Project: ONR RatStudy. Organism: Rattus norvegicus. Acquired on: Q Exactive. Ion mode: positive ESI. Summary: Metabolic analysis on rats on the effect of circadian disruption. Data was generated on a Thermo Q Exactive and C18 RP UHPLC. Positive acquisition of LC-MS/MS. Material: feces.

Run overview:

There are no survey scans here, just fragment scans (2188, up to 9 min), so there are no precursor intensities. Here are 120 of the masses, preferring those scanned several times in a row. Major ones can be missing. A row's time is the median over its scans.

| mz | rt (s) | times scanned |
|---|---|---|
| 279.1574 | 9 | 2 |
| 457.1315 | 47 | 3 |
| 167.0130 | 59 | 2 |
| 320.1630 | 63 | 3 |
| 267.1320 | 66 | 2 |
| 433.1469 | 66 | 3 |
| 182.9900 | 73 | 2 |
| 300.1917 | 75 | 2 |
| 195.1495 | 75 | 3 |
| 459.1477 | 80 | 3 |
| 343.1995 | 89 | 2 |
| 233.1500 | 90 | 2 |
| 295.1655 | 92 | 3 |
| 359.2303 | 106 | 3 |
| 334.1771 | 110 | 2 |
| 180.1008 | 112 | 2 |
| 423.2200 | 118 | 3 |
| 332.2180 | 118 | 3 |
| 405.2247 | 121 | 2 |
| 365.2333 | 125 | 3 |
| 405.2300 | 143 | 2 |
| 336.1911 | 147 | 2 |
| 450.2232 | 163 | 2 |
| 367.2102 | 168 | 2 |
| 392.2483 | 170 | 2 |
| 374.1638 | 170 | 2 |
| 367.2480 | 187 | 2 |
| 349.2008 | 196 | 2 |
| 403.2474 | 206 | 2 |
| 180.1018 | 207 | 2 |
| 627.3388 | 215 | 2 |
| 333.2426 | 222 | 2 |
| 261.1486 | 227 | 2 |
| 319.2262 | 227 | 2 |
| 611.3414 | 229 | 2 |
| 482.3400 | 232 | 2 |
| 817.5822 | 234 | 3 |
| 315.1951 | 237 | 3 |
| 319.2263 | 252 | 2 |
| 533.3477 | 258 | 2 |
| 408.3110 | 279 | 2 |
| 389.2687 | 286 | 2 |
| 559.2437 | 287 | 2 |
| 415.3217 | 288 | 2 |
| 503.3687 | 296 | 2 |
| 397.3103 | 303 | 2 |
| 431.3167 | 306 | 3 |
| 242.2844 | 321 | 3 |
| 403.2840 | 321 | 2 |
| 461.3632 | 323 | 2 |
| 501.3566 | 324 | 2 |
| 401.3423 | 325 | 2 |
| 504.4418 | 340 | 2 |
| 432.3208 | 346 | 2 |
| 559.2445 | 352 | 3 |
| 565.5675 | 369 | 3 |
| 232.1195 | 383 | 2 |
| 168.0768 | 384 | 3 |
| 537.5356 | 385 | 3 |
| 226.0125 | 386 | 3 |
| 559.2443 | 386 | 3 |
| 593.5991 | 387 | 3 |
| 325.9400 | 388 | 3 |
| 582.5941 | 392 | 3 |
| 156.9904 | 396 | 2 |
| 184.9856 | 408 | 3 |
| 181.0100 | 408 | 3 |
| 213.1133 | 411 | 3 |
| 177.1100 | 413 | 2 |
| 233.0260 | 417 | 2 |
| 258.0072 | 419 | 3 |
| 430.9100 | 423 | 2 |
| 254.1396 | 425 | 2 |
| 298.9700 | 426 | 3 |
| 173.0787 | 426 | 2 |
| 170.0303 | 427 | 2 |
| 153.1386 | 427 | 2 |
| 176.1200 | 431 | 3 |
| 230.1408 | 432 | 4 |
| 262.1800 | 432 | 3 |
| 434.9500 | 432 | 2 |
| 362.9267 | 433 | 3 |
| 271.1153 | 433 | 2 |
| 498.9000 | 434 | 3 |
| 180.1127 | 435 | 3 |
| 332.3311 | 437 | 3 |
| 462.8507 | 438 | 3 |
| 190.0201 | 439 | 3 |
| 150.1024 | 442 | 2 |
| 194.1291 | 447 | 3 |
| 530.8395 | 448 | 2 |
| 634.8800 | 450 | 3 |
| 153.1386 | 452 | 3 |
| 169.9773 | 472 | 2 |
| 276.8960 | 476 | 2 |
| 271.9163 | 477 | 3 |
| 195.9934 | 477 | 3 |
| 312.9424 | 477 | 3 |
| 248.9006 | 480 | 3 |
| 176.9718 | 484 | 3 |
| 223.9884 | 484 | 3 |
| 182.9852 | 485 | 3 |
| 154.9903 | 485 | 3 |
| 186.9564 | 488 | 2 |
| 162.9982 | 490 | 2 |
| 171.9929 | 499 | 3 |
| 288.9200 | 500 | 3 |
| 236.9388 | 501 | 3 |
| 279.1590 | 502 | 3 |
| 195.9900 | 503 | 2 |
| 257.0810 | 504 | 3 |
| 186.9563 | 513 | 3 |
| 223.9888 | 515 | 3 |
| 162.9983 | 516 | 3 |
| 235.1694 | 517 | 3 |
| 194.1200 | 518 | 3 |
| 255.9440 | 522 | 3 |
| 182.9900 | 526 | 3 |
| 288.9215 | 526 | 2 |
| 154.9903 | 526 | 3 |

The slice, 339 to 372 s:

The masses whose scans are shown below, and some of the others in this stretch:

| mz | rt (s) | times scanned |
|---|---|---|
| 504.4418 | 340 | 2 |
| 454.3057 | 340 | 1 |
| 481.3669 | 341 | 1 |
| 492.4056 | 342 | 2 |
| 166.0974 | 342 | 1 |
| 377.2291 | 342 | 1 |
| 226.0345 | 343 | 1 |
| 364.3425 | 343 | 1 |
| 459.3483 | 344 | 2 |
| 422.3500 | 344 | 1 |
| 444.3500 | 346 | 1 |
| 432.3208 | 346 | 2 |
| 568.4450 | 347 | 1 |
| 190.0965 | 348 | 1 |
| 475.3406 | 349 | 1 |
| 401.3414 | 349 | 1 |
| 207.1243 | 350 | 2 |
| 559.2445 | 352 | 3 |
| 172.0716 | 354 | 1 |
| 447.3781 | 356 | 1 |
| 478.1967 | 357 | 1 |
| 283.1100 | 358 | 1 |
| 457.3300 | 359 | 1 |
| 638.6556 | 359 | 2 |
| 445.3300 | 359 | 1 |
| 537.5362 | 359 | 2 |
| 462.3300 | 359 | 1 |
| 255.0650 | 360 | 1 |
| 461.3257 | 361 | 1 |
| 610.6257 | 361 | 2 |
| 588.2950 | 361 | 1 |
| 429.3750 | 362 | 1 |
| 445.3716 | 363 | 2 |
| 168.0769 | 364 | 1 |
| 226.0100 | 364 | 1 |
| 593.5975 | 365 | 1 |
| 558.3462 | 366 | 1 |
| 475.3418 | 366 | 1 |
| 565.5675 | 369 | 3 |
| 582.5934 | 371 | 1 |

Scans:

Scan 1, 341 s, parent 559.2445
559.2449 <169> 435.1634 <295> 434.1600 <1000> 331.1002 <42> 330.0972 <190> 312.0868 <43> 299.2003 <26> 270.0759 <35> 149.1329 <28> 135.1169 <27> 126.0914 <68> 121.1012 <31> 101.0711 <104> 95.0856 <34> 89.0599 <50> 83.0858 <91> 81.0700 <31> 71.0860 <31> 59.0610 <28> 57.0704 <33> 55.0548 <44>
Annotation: Fragments with one fitting formula: 101.0711 C4H9N2O+, 83.0858 C6H11+. Formula: undetermined. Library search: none.

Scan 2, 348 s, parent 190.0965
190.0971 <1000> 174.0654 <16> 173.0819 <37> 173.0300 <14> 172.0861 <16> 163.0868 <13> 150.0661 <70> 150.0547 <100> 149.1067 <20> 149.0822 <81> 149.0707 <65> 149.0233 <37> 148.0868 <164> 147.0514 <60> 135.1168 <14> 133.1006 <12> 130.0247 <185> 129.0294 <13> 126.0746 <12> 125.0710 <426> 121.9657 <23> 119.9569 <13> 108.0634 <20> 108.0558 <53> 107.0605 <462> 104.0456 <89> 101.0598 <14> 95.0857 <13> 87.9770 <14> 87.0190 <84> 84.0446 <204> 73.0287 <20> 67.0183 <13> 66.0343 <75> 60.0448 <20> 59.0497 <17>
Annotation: C10H12N3O+; most likely C10H11N3O as [M+H]+. No structure assigned.
Peaks:
60.0448 C2H6NO+
66.0343 C4H4N+
84.0446 C4H6NO+
107.0605 C6H7N2+ (C4H5NO lost)
108.0558 C5H6N3+ (C5H6O lost)
125.0710 C6H9N2O+ (C4H3N lost)
148.0868 C8H10N3+ (C2H2O lost)
149.0707 C8H9N2O+ (C2H3N lost)
150.0661 C7H8N3O+ (C3H4 lost)
190.0971 precursor
Possible structures for C10H11N3O [M+H]+ (probability):
Cc1cc(C)n2c(=O)cc(C)nc2n1 (in silico), p=0.22
something else, p=0.78

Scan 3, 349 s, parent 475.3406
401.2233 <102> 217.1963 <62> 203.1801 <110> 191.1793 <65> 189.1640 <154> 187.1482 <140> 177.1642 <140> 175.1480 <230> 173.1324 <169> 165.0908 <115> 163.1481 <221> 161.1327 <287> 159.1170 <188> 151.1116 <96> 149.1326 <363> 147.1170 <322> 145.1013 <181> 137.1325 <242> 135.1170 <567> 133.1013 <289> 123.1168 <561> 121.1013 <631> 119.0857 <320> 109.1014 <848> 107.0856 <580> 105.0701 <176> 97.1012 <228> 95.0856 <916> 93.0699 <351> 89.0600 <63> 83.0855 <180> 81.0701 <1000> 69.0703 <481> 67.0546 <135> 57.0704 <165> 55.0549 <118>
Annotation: Ion formula probably C29H47O5+.
Peaks:
55.0549 C4H7+
57.0704 C4H9+
67.0546 C5H7+
69.0703 C5H9+
81.0701 C6H9+
83.0855 C6H11+
93.0699 C7H9+
95.0856 C7H11+
97.1012 C7H13+
105.0701 C8H9+
107.0856 C8H11+
109.1014 C8H13+
119.0857 C9H11+
121.1013 C9H13+
123.1168 C9H15+
133.1013 C10H13+
135.1170 C10H15+
137.1325 C10H17+
145.1013 C11H13+
147.1170 C11H15+
149.1326 C11H17+
151.1116 C10H15O+
159.1170 C12H15+
161.1327 C12H17+
163.1481 C12H19+
165.0908 C10H13O2+
173.1324 C13H17+
175.1480 C13H19+
177.1642 C13H21+
187.1482 C14H19+
189.1640 C14H21+
191.1793 C14H23+
203.1801 C15H23+
217.1963 C16H25+

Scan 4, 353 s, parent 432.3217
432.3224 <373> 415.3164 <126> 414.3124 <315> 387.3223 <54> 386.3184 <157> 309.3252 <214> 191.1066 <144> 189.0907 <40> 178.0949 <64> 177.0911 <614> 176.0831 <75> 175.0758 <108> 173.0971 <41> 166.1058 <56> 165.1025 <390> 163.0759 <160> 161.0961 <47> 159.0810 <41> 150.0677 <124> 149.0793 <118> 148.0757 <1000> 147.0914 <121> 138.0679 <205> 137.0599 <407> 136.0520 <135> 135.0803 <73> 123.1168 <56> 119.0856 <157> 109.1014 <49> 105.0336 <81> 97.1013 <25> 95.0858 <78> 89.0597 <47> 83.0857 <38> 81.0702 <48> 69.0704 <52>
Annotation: Formula only (level 4): C25H41N3O3, [M+H]+.
Peaks:
69.0704 C5H9+
81.0702 C6H9+
95.0858 C7H11+
105.0336 C7H5O+
109.1014 C8H13+
119.0856 C9H11+
123.1168 C9H15+
135.0803 C9H11O+
136.0520 C8H8O2+•
137.0599 C8H9O2+
138.0679 C8H10O2+•
147.0914 C9H11N2+
148.0757 C9H10NO+
150.0677 C9H10O2+•
159.0810 C11H11O+
161.0961 C11H13O+
163.0759 C10H11O2+
165.1025 C9H13N2O+
173.0971 C12H13O+
175.0758 C11H11O2+
177.0911 C11H13O2+
189.0907 C12H13O2+
191.1066 C12H15O2+
386.3184 C24H40N3O+ (CH2O2 lost)
414.3124 C25H40N3O2+ (H2O lost)
432.3224 precursor

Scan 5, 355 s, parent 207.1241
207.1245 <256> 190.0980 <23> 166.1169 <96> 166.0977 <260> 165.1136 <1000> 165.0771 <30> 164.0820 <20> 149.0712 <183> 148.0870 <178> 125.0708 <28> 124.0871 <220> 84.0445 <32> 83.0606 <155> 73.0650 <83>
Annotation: The ion is C10H15N4O+.
Peaks:
73.0650 C4H9O+
83.0606 C4H7N2+
124.0871 C6H10N3+ (C4H5NO lost)
148.0870 C8H10N3+ (C2H5NO lost)
149.0712 C8H9N2O+ (C2H6N2 lost)
165.1136 C8H13N4+ (C2H2O lost)
166.0977 C8H12N3O+ (C2H3N lost)
207.1245 precursor

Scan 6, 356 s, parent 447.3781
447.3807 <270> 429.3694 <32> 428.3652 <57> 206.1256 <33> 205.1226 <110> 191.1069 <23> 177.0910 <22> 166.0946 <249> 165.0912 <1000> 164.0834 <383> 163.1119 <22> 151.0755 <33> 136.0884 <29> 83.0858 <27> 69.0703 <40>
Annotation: Formula candidates: C24H51N2O5+ 0.27. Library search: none.

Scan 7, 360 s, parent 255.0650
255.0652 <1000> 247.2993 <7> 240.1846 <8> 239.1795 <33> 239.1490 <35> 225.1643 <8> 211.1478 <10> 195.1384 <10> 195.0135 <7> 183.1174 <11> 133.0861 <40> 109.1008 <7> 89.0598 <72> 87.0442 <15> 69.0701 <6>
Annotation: Ion formula probably C15H11O4+. This spectrum alone may not be enough to confirm it.

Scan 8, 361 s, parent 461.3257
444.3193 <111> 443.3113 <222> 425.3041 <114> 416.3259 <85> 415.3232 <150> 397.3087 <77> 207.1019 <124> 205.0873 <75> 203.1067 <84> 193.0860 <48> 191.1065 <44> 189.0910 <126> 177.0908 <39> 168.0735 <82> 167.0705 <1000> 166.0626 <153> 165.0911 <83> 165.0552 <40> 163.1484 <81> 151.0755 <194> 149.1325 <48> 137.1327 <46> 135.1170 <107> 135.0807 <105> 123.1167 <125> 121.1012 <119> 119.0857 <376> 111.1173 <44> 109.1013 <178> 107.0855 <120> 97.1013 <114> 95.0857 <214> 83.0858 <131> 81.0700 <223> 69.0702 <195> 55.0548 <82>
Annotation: The ion is C28H45O5+. Likely class: Prenol lipids.
Peaks:
55.0548 C4H7+
69.0702 C5H9+
81.0700 C6H9+
83.0858 C6H11+
95.0857 C7H11+
97.1013 C7H13+
107.0855 C8H11+
109.1013 C8H13+
111.1173 C8H15+
119.0857 C9H11+
121.1012 C9H13+
123.1167 C9H15+
135.0807 C9H11O+
135.1170 C10H15+
137.1327 C10H17+
149.1325 C11H17+
151.0755 C9H11O2+
163.1484 C12H19+
165.0911 C10H13O2+
166.0626 C9H10O3+•
167.0705 C9H11O3+
189.0910 C12H13O2+
191.1065 C12H15O2+
193.0860 C11H13O3+
203.1067 C13H15O2+
207.1019 C12H15O3+
397.3087 C27H41O2+ (CH2O2 + H2O lost)
415.3232 C27H43O3+ (CH2O2 lost)
425.3041 C28H41O3+ (2 H2O lost)

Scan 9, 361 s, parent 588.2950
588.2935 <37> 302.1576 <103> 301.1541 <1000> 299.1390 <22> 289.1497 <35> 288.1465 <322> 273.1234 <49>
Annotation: Formula: undetermined. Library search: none.

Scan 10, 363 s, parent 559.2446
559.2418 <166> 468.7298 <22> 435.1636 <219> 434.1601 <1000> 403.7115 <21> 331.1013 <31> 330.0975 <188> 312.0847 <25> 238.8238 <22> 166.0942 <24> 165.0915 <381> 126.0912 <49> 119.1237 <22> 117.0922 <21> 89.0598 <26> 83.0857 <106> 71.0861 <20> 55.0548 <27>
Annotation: Ion C33H36FN2O3S+; neutral C33H35FN2O3S, RDBE 17; structure open.
Peaks:
83.0857 C6H11+
126.0912 C7H12NO+
330.0975 C18H17FNO2S+
434.1601 C26H25FNO2S+
559.2418 precursor

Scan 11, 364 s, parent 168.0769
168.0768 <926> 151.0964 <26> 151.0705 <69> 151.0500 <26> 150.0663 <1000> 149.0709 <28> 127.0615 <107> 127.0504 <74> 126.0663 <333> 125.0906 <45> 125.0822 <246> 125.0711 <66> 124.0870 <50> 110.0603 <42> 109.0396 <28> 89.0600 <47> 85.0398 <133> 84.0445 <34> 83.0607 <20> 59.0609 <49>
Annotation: C7H10N3O2+; most likely C7H9N3O2 as [M+H]+. No structure assigned.
Peaks:
59.0609 C2H7N2+
85.0398 C3H5N2O+ (C4H5NO lost)
110.0603 C6H8NO+ (CH2N2O lost)
124.0870 C6H10N3+ (CO2 lost)
125.0711 C6H9N2O+ (HNCO lost)
126.0663 C5H8N3O+ (C2H2O lost)
127.0504 C5H7N2O2+ (C2H3N lost)
150.0663 C7H8N3O+ (H2O lost)
168.0768 precursor
Possible structures for C7H9N3O2 [M+H]+ (probability):
N-(6-methoxypyrimidin-4-yl)acetamide, COc1cc(NC(C)=O)ncn1, p=0.06
CC(=O)c1c(N)nc(C)[nH]c1=O (in silico), p=0.04
N-(2-methyl-6-oxo-1H-pyrimidin-4-yl)acetamide, CC(=O)Nc1cc(=O)[nH]c(C)n1 (in silico), p=0.03
something else, p=0.87

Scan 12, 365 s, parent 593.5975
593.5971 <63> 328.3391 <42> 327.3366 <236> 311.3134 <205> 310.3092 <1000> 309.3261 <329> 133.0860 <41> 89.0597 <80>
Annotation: The ion is C38H77N2O2+. Likely class: Fatty Acyls.
Peaks:
309.3261 C20H41N2+
310.3092 C20H40NO+
327.3366 C20H43N2O+
593.5971 precursor

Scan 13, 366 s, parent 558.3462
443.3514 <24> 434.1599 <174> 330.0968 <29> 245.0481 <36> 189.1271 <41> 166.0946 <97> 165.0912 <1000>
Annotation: C29H52NO7S+; most likely C29H48O7S as [M+NH4]+. No structure assigned. Likely class: Prenol lipids.
Peaks:
165.0912 C10H13O2+
189.1271 C13H17O+
Possible structures for C29H48O7S [M+NH4]+ (probability):
Cc1c(C)c2c(c(C)c1OS(=O)(=O)O)CCC(C)(CCCC(C)CCCC(C)CCCC(C)C(=O)O)O2 (in silico), p=0.18
something else, p=0.82

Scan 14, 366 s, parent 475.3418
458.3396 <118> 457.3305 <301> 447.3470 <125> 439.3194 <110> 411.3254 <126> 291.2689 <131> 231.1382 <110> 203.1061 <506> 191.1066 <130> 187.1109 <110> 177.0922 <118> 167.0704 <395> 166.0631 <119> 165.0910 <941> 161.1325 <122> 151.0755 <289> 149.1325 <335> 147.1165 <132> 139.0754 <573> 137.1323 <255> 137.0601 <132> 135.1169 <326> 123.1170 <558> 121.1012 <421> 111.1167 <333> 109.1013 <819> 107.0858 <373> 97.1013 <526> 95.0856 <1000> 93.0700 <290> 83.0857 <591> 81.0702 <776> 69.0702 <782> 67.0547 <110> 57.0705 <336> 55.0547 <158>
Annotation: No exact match. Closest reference: Ergosterol peroxide, CC(C)C(C)C=CC(C)C1CCC2C1(C)CCC1C23C=CC2(CC(O)CCC12C)OO3 ([M+H]+ 429.3363), shifted by +46.0055 (+CH2O2). Likely C29H46O5, observed as [M+H]+. Treat the relationship as a lead only.
Peaks:
55.0547 C4H7+
57.0705 C4H9+
67.0547 C5H7+
69.0702 C5H9+
81.0702 C6H9+
83.0857 C6H11+
93.0700 C7H9+
95.0856 C7H11+
97.1013 C7H13+
107.0858 C8H11+
109.1013 C8H13+
121.1012 C9H13+
123.1170 C9H15+
135.1169 C10H15+
137.1323 C10H17+
139.0754 C8H11O2+
147.1165 C11H15+
149.1325 C11H17+
151.0755 C9H11O2+
161.1325 C12H17+
165.0910 C10H13O2+
167.0704 C9H11O3+
177.0922 C11H13O2+
187.1109 C13H15O+
191.1066 C12H15O2+
203.1061 C13H15O2+
411.3254 C28H43O2+ (CH2O2 + H2O lost)
439.3194 C29H43O3+ (2 H2O lost)
457.3305 C29H45O4+ (H2O lost)

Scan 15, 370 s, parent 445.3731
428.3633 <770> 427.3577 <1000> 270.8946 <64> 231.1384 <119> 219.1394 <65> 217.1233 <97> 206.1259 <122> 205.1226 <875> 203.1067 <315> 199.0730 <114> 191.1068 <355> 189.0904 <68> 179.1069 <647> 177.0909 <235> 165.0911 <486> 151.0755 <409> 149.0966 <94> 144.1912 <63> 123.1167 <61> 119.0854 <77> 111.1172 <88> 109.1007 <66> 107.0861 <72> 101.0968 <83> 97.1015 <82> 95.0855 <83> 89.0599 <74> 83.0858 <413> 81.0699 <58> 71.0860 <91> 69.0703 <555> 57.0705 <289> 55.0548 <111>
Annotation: Fragments with one fitting formula: 149.0966 C10H13O+, 123.1167 C9H15+, 119.0854 C9H11+, 111.1172 C8H15+, 109.1007 C8H13+, 107.0861 C8H11+, 101.0968 C6H13O+, 97.1015 C7H13+, 95.0855 C7H11+, 89.0599 C4H9O2+, 83.0858 C6H11+, 81.0699 C6H9+, 71.0860 C5H11+, 69.0703 C5H9+, 57.0705 C4H9+, 55.0548 C4H7+. Formula: undetermined. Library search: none.

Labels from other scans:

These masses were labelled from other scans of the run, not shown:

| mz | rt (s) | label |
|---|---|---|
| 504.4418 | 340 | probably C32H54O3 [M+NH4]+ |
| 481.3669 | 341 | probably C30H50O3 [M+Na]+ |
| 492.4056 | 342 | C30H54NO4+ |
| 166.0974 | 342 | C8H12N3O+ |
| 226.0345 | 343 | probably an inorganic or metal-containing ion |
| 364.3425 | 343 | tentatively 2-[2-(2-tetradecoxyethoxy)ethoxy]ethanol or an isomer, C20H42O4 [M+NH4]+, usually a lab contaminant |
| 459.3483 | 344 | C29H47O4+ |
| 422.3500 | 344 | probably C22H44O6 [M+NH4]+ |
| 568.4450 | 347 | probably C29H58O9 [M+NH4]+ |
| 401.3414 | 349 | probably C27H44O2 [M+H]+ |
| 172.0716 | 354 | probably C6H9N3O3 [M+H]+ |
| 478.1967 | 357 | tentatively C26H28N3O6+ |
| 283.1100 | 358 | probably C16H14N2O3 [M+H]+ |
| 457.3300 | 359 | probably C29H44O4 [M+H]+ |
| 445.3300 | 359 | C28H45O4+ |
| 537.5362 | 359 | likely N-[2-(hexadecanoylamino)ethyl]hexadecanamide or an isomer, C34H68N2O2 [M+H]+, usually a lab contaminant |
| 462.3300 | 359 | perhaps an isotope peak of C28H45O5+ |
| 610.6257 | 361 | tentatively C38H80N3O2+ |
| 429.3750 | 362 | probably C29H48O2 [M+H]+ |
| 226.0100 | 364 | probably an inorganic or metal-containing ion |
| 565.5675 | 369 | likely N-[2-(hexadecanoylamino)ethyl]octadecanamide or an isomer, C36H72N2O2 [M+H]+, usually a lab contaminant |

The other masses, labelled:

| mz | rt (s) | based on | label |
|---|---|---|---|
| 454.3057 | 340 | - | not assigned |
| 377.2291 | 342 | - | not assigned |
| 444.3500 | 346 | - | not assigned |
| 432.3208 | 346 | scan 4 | probably C25H41N3O3 [M+H]+ |
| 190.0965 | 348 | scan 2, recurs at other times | probably C10H11N3O [M+H]+ (perhaps background, or a peak's tail) |
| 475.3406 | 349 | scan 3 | tentatively C29H47O5+ |
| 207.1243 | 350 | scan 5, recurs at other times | C10H15N4O+ (perhaps background, or a peak's tail) |
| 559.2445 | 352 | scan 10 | C33H36FN2O3S+ |
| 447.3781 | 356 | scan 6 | not assigned |
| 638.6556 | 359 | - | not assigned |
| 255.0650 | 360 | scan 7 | tentatively C15H11O4+ |
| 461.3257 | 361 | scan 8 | C28H45O5+ |
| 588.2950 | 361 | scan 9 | not assigned |
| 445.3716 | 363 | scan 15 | not assigned |
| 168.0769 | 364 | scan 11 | probably C7H9N3O2 [M+H]+ |
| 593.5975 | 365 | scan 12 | C38H77N2O2+ |
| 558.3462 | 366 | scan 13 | probably C29H48O7S [M+NH4]+ |
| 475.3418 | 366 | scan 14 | probably C29H46O5 [M+H]+ |
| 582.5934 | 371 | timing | probably [M+NH4]+ of the molecule that gives 565.5675 (likely N-[2-(hexadecanoylamino)ethyl]octadecanamide or an isomer), usually a lab contaminant |

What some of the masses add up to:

- At 369 s, 2 masses probably come from one molecule, likely N-[2-(hexadecanoylamino)ethyl]octadecanamide or an isomer (C36H72N2O2), usually a lab contaminant: 565.5675 [M+H]+ and 582.5934 [M+NH4]+.